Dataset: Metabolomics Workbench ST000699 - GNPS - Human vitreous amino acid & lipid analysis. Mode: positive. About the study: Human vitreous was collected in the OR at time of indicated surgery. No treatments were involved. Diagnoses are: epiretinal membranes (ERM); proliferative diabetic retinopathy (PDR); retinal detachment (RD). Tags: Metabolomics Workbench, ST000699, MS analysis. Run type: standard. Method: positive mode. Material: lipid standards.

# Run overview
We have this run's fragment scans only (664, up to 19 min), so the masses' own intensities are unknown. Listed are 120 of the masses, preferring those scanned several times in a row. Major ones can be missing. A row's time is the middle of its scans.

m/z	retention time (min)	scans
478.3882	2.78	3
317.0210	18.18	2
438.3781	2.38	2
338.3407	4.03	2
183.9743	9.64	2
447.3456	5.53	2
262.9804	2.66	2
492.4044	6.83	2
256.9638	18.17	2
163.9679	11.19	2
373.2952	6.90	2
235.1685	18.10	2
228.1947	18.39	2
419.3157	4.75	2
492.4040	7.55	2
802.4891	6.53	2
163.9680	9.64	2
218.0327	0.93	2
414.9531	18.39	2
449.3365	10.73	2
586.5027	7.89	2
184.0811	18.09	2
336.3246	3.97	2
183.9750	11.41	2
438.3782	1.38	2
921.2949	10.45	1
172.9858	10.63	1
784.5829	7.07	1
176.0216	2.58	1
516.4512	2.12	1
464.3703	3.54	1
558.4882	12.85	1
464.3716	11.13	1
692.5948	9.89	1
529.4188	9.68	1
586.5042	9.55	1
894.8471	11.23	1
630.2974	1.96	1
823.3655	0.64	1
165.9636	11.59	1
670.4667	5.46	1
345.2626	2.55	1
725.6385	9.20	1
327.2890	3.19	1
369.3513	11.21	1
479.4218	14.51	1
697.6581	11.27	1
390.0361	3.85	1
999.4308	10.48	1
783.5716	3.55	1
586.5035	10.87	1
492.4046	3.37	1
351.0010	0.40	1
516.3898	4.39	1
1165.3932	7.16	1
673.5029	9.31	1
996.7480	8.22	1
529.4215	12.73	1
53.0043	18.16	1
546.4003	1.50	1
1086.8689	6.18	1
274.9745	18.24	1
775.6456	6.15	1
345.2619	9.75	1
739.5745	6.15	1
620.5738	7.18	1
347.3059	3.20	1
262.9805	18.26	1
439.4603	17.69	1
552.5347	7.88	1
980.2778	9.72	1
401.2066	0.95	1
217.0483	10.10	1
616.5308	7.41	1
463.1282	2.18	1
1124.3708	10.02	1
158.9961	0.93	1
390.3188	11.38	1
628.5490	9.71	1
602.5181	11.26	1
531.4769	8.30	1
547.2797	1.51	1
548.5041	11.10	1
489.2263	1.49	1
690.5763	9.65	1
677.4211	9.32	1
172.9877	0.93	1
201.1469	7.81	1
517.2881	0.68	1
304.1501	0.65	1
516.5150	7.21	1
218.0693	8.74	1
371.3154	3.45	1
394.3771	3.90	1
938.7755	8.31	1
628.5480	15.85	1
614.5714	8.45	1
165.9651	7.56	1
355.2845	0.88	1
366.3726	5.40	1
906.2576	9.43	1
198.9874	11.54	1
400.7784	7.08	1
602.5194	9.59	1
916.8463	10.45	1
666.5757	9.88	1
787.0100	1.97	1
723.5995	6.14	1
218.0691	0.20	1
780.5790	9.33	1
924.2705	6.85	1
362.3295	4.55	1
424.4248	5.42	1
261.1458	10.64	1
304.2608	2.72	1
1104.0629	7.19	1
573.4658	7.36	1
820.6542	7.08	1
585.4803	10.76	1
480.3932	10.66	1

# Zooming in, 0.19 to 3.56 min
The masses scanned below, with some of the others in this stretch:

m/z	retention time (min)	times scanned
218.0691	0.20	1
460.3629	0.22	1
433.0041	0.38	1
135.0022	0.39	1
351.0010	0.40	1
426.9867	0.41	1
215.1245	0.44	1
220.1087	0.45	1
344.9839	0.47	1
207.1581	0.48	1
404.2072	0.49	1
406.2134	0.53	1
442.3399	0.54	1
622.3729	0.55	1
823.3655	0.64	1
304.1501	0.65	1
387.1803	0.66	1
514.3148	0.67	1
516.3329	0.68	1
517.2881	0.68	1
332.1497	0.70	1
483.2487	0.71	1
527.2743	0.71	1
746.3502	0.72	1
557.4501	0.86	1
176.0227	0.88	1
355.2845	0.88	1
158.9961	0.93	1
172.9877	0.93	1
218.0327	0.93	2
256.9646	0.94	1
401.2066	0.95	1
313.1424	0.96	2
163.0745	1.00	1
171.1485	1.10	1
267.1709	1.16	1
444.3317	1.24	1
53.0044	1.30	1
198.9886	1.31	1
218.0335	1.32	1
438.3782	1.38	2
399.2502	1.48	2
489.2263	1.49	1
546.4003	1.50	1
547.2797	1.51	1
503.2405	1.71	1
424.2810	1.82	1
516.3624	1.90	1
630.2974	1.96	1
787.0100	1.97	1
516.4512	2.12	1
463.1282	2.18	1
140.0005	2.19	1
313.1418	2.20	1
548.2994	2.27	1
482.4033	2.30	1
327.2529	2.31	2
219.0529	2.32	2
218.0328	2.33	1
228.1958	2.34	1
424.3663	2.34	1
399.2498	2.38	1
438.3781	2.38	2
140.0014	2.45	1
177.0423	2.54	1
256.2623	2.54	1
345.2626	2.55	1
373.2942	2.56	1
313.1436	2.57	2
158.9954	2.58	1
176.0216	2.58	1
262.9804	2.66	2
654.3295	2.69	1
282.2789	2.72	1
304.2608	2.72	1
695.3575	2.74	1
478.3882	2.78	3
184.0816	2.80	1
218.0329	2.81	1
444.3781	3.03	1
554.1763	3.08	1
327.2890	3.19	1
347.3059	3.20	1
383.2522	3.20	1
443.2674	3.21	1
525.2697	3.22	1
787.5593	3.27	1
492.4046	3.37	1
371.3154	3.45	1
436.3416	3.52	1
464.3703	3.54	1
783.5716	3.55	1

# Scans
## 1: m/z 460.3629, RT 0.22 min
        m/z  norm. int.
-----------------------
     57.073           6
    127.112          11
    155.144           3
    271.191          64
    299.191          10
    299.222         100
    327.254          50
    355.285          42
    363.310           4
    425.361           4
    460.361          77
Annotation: Ion formula C25H50NO6+; adduct and structure open. Confidence 1.00.
Assigned peaks: m/z 127.112 C8H15O+ | m/z 271.191 C15H27O4+ (loss of C10H23NO2) | m/z 299.222 C17H31O4+ (loss of C8H19NO2) | m/z 327.254 C19H35O4+ (loss of C6H15NO2) | m/z 355.285 C21H39O4+ (loss of C4H11NO2) | m/z 363.310 C20H43O5+ (loss of C5H7NO) | m/z 460.361 C25H50NO6+ precursor

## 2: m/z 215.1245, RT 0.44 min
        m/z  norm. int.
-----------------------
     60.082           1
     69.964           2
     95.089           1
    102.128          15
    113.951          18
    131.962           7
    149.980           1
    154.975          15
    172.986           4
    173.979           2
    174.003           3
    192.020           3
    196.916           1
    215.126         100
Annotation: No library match. No formula scored well.

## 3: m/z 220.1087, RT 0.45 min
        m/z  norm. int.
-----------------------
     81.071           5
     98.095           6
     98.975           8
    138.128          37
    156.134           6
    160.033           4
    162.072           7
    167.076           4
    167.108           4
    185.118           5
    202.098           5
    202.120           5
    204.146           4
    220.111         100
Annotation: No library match. No formula scored well. Neutral losses: H2O to 202.098. Small ions: 138.128 C9H16N+, 81.071 C6H9+.

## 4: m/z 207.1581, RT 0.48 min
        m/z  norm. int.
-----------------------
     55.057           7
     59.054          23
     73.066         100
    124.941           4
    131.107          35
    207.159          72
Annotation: Ion C10H23O4+, likely [M+H]+ of C10H22O4; structure open. Confidence 0.98.
Assigned peaks: m/z 73.066 C4H9O+ (loss of C6H14O3) | m/z 131.107 C7H15O2+ (loss of C3H8O2) | m/z 207.159 C10H23O4+ precursor
Ranked candidates for C10H22O4 [M+H]+: COCC(C)OCC(C)OCC(C)O (0.44) | 2-[2-(2-methoxypropoxy)propoxy]propan-1-ol, COC(C)COC(C)COC(C)CO (0.04) | other (0.52)

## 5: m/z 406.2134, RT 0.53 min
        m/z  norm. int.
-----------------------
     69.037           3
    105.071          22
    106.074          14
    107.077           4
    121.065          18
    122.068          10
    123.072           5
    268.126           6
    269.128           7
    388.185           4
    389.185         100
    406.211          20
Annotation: Tentative composition C22H30NO6+. The selected precursor is its M+2 isotope peak. Confidence 0.77.

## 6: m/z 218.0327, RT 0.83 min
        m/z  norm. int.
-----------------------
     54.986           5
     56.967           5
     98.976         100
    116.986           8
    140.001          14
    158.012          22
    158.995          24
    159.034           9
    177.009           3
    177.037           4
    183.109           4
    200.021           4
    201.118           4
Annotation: Probably not a sample metabolite as such: calcium adduct ion, CaC6H12NO5+. Confidence 0.62.

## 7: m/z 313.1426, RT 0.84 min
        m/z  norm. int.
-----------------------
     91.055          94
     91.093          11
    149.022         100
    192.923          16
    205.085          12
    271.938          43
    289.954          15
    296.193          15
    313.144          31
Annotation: Ion formula C19H21O4+; adduct and structure open. This scan alone may not settle the call.

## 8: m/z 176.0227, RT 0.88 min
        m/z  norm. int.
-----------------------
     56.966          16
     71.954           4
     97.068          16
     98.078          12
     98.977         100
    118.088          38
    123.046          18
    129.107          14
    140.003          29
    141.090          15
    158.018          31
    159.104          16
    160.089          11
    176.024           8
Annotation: Probably not a sample metabolite as such: calcium adduct ion, CaC4H10NO4+. Confidence 0.54.

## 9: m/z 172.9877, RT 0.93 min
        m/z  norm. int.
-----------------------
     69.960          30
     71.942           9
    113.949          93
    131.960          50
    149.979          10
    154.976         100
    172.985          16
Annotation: Likely inorganic or metal-containing ion. Confidence 0.80.

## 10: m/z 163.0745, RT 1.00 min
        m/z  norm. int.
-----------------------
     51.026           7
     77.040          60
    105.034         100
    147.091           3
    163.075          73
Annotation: Ion formula C10H11O2+; adduct and structure open. Confidence 1.00.
Assigned peaks: m/z 77.040 C6H5+ (loss of C4H6O2) | m/z 105.034 C7H5O+ (loss of C3H6O) | m/z 163.075 C10H11O2+ precursor
Ranked candidates: Allyl benzoate, C=CCOC(=O)c1ccccc1 as [M+H]+ (0.32) | Benzoylacetone, CC(=O)CC(=O)c1ccccc1 as [M+H]+ (0.07) | cyclopropyl benzoate, O=C(OC1CC1)c1ccccc1 as [M+H]+ (0.04) | 3-hydroxypropyl benzoate, O=C(OCCCO)c1ccccc1 as [M+H-H2O]+ (0.03) | 2-hydroxypropyl benzoate, CC(O)COC(=O)c1ccccc1 as [M+H-H2O]+ (0.03) | other (0.51)

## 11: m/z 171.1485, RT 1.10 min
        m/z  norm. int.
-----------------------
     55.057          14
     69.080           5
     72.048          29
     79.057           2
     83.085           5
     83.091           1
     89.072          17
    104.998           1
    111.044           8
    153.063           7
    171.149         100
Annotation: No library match. No formula scored well. Small ions: 89.072 C3H9N2O+, 83.085 C6H11+.

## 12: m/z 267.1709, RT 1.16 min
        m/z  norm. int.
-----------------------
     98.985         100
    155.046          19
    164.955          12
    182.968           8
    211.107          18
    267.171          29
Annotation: [M+H]+ of C12H27O4P: Tributyl phosphate, CCCCOP(=O)(OCCCC)OCCCC. Confidence 0.91.
Assigned peaks: m/z 98.985 H4O4P+ (loss of C12H24) | m/z 155.046 C4H12O4P+ (loss of C8H16) | m/z 267.171 C12H28O4P+ precursor
Ranked candidates for C12H27O4P [M+H]+: Tributyl phosphate, CCCCOP(=O)(OCCCC)OCCCC (0.91) | other (0.09)

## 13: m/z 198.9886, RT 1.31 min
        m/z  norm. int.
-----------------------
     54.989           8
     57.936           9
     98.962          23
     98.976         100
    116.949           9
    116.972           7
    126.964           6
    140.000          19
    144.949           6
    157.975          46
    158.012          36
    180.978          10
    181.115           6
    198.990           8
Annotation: Likely inorganic or metal-containing ion. Confidence 0.80.

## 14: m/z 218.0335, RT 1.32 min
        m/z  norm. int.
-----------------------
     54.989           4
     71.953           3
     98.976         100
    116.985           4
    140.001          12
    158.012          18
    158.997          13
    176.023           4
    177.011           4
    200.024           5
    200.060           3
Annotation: Probably not a sample metabolite as such: calcium adduct ion, CaC6H12NO5+. Confidence 0.62.

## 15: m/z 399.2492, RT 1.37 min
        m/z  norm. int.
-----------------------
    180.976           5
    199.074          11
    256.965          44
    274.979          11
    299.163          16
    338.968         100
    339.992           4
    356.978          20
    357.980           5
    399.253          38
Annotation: Tentative composition C18H40O7P+. Some main peaks are unassigned, so the spectrum may be mixed.

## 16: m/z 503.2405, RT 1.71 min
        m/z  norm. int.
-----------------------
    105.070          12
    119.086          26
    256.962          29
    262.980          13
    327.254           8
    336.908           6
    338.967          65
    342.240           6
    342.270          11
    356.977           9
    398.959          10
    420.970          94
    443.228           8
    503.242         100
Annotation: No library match. No formula scored well. Small ions: 119.086 C9H11+, 105.070 C8H9+.

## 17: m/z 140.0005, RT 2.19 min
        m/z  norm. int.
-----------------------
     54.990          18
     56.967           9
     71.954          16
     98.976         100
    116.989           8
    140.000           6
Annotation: Likely inorganic or metal-containing ion. Confidence 0.80.

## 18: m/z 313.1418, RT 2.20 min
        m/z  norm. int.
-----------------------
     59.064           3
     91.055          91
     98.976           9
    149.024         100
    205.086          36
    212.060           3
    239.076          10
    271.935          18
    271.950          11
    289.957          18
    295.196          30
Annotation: [M+H]+ of C19H20O4; a weak lead is Benzyl butyl phthalate, CCCCOC(=O)c1ccccc1C(=O)OCc1ccccc1 or something close to it. This scan alone may not settle the call. Confidence 0.68.
Assigned peaks: m/z 91.055 C7H7+ | m/z 149.024 C8H5O3+ (loss of C11H16O) | m/z 205.086 C12H13O3+ (loss of C7H8O)

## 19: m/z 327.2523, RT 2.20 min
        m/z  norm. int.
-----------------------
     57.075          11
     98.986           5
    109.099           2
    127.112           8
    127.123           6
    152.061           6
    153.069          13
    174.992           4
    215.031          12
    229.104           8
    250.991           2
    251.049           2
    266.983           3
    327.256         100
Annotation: Tentative composition C19H35O4+. The call may need more than this one scan.

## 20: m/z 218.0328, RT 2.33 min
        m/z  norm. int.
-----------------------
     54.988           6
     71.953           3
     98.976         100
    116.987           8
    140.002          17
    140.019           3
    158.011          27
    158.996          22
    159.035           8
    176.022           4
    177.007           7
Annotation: Probably not a sample metabolite as such: calcium adduct ion, CaC6H12NO5+. Confidence 0.62.

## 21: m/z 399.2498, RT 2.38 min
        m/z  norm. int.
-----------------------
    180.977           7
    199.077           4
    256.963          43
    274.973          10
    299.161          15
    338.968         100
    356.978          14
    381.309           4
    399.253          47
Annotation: Tentative composition C18H40O7P+. Some main peaks are unassigned, so the spectrum may be mixed.

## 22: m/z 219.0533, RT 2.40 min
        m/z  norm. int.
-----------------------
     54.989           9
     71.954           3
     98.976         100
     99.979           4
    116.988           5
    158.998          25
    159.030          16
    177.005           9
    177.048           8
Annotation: Likely metal adduct ion. Confidence 0.60.

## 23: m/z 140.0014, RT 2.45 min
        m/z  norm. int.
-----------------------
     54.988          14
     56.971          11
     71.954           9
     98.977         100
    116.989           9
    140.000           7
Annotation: Likely inorganic or metal-containing ion. Confidence 0.80.

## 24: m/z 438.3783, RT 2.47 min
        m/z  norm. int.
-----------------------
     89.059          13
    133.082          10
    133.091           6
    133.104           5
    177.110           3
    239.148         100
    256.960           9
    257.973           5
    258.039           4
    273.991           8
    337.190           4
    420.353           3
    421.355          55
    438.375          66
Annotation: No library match. No formula scored well. Neutral losses: NH3 to 421.355. Small ions: 89.059 C4H9O2+.

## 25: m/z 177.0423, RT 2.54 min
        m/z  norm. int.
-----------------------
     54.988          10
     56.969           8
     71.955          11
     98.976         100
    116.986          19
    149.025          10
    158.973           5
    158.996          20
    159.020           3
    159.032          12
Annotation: Likely metal adduct ion. Confidence 0.84.

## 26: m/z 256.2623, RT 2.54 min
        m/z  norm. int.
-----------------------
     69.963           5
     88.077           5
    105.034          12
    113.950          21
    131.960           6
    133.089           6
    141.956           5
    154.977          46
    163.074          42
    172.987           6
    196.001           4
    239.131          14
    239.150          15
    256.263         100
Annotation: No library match. No formula scored well.

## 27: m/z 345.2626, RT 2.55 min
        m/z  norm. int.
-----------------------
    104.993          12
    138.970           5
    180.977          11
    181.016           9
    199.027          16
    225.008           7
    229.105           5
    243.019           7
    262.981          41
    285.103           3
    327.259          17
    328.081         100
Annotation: Tentative composition C19H37O5+. Some main peaks are unassigned, so the spectrum may be mixed.

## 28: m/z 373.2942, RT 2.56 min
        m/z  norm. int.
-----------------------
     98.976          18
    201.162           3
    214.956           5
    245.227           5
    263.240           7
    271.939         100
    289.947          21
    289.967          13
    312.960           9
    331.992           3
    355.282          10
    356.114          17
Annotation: Tentative composition C21H41O5+. Some main peaks are unassigned, so the spectrum may be mixed.

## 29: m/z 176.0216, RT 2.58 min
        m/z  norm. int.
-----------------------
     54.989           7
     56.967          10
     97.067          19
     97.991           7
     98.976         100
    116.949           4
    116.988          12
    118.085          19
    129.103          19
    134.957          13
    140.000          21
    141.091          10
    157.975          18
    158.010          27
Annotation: Probably not a sample metabolite as such: calcium adduct ion, CaC4H10NO4+. Confidence 0.54.

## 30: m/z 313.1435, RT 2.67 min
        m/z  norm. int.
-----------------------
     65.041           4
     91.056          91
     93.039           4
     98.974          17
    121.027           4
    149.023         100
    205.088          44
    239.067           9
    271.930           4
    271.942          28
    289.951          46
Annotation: Likely Benzyl butyl phthalate, CCCCOC(=O)c1ccccc1C(=O)OCc1ccccc1 or a close isomer (C19H20O4, [M+H]+). Confidence 0.79.
Assigned peaks: m/z 91.056 C7H7+ | m/z 149.023 C8H5O3+ (loss of C11H16O) | m/z 205.088 C12H13O3+ (loss of C7H8O)
Ranked candidates for C19H20O4 [M+H]+: Benzyl butyl phthalate, CCCCOC(=O)c1ccccc1C(=O)OCc1ccccc1 (0.43) | other (0.57)

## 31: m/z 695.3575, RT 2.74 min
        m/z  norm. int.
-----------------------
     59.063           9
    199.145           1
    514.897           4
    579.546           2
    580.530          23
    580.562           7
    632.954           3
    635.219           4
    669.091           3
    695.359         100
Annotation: Tentative composition C35H57N2O8P2+. This ion alone may not settle the call.

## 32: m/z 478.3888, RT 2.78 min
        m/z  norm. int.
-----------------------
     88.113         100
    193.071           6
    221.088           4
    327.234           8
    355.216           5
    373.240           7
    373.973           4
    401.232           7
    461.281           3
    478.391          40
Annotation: Tentative composition C29H52NO4+. Confidence 0.74.
Assigned peaks: m/z 88.113 C5H14N+ | m/z 478.391 C29H52NO4+ precursor

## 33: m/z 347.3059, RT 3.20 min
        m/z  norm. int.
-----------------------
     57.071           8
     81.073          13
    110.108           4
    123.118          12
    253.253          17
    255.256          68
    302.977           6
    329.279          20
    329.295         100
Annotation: C22H39N2O+ fits the precursor's mass; [M+H]+ of C22H38N2O. Structure not assigned.
Assigned peaks: m/z 57.071 C4H9+ | m/z 123.118 C9H15+ | m/z 253.253 C17H33O+ (loss of C5H6N2) | m/z 329.295 C22H37N2+ (loss of H2O)

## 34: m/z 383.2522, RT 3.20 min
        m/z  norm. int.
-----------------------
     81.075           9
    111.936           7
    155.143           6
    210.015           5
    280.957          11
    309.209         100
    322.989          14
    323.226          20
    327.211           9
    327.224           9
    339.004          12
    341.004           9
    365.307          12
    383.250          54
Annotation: Tentative composition C20H40KO4+. This ion alone may not settle the call.

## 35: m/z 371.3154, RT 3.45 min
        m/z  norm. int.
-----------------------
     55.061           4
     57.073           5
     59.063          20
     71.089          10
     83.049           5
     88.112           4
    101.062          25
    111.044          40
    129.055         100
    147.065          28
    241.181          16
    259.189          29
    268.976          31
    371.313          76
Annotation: Ion C22H43O4+, likely [M+H]+ of C22H42O4; structure open. Confidence 0.97.
Assigned peaks: m/z 83.049 C5H7O+ | m/z 111.044 C6H7O2+ | m/z 129.055 C6H9O3+ | m/z 147.065 C6H11O4+ | m/z 241.181 C14H25O3+ (loss of C8H18O) | m/z 259.189 C14H27O4+ (loss of C8H16) | m/z 371.313 C22H43O4+ precursor

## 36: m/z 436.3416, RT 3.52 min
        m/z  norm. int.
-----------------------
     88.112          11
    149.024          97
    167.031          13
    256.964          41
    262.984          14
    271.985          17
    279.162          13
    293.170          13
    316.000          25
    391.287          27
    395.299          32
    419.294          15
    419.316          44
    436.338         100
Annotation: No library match. No formula scored well. Neutral losses: NH3 to 419.316. Small ions: 88.112 C5H14N+.

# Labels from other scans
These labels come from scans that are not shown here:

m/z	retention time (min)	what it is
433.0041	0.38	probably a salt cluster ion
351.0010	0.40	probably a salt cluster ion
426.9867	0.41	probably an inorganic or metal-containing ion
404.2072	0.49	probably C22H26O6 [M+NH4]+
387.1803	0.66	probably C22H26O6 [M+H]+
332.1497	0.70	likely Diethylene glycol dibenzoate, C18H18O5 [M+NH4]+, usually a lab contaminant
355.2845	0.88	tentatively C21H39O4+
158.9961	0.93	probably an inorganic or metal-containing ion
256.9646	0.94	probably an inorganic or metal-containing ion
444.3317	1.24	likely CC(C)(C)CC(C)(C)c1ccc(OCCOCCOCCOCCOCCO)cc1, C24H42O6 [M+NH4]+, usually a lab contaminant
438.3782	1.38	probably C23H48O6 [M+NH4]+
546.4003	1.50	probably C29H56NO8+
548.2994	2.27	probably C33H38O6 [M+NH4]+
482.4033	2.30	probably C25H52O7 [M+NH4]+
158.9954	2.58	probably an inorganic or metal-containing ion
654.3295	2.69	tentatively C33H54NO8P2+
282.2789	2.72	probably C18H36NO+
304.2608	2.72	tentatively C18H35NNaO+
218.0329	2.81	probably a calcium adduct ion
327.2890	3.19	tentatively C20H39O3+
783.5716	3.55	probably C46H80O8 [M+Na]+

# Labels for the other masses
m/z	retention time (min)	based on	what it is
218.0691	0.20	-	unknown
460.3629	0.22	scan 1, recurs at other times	C25H50NO6+ (perhaps background, or a peak's tail)
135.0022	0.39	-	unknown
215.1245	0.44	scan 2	unknown
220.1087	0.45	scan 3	unknown
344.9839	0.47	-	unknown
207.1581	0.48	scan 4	probably C10H22O4 [M+H]+
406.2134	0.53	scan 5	perhaps an isotope peak of C22H30NO6+
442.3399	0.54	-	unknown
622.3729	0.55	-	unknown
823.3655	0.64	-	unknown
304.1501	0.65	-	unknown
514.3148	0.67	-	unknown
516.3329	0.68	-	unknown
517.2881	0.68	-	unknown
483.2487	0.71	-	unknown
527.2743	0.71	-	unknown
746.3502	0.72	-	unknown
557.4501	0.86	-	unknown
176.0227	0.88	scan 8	probably a calcium adduct ion
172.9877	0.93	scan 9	probably an inorganic or metal-containing ion
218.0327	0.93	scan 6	probably a calcium adduct ion
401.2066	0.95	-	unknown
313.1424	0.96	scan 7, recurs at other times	probably C19H21O4+ (perhaps background, or a peak's tail)
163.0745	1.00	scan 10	C10H11O2+
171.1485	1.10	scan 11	unknown
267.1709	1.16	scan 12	Tributyl phosphate, C12H27O4P [M+H]+, usually a lab contaminant
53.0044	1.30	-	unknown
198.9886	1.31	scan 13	probably an inorganic or metal-containing ion
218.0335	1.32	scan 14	probably a calcium adduct ion
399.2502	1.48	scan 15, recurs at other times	tentatively C18H40O7P+ (the spectrum may be mixed) (perhaps background, or a peak's tail)
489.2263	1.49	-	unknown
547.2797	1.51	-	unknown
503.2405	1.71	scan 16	unknown
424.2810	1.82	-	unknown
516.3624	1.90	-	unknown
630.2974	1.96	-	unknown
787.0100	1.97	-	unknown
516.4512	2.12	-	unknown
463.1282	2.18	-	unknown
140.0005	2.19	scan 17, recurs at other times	probably an inorganic or metal-containing ion (perhaps background, or a peak's tail)
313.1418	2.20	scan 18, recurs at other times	tentatively Benzyl butyl phthalate or an isomer, C19H20O4 [M+H]+, usually a lab contaminant (perhaps background, or a peak's tail)
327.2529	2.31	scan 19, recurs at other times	tentatively C19H35O4+ (perhaps background, or a peak's tail)
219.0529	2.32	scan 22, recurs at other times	probably a metal adduct ion (perhaps background, or a peak's tail)
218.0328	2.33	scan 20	probably a calcium adduct ion
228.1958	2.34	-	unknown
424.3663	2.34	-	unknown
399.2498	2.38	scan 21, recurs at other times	tentatively C18H40O7P+ (the spectrum may be mixed) (perhaps background, or a peak's tail)
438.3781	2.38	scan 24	unknown
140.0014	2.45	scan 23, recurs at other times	probably an inorganic or metal-containing ion (perhaps background, or a peak's tail)
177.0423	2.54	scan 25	probably a metal adduct ion
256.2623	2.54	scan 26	unknown
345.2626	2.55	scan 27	tentatively C19H37O5+ (the spectrum may be mixed)
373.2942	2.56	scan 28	tentatively C21H41O5+ (the spectrum may be mixed)
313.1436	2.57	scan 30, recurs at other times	likely Benzyl butyl phthalate or an isomer, C19H20O4 [M+H]+, usually a lab contaminant (perhaps background, or a peak's tail)
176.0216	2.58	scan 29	probably a calcium adduct ion
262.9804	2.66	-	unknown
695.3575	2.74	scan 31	tentatively C35H57N2O8P2+
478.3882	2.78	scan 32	tentatively C29H52NO4+
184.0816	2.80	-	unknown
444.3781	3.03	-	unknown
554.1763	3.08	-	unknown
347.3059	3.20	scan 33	probably C22H38N2O [M+H]+
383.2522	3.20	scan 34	tentatively C20H40KO4+
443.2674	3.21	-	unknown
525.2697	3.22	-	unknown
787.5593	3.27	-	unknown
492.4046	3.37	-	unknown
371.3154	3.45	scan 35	probably C22H42O4 [M+H]+
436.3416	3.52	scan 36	unknown
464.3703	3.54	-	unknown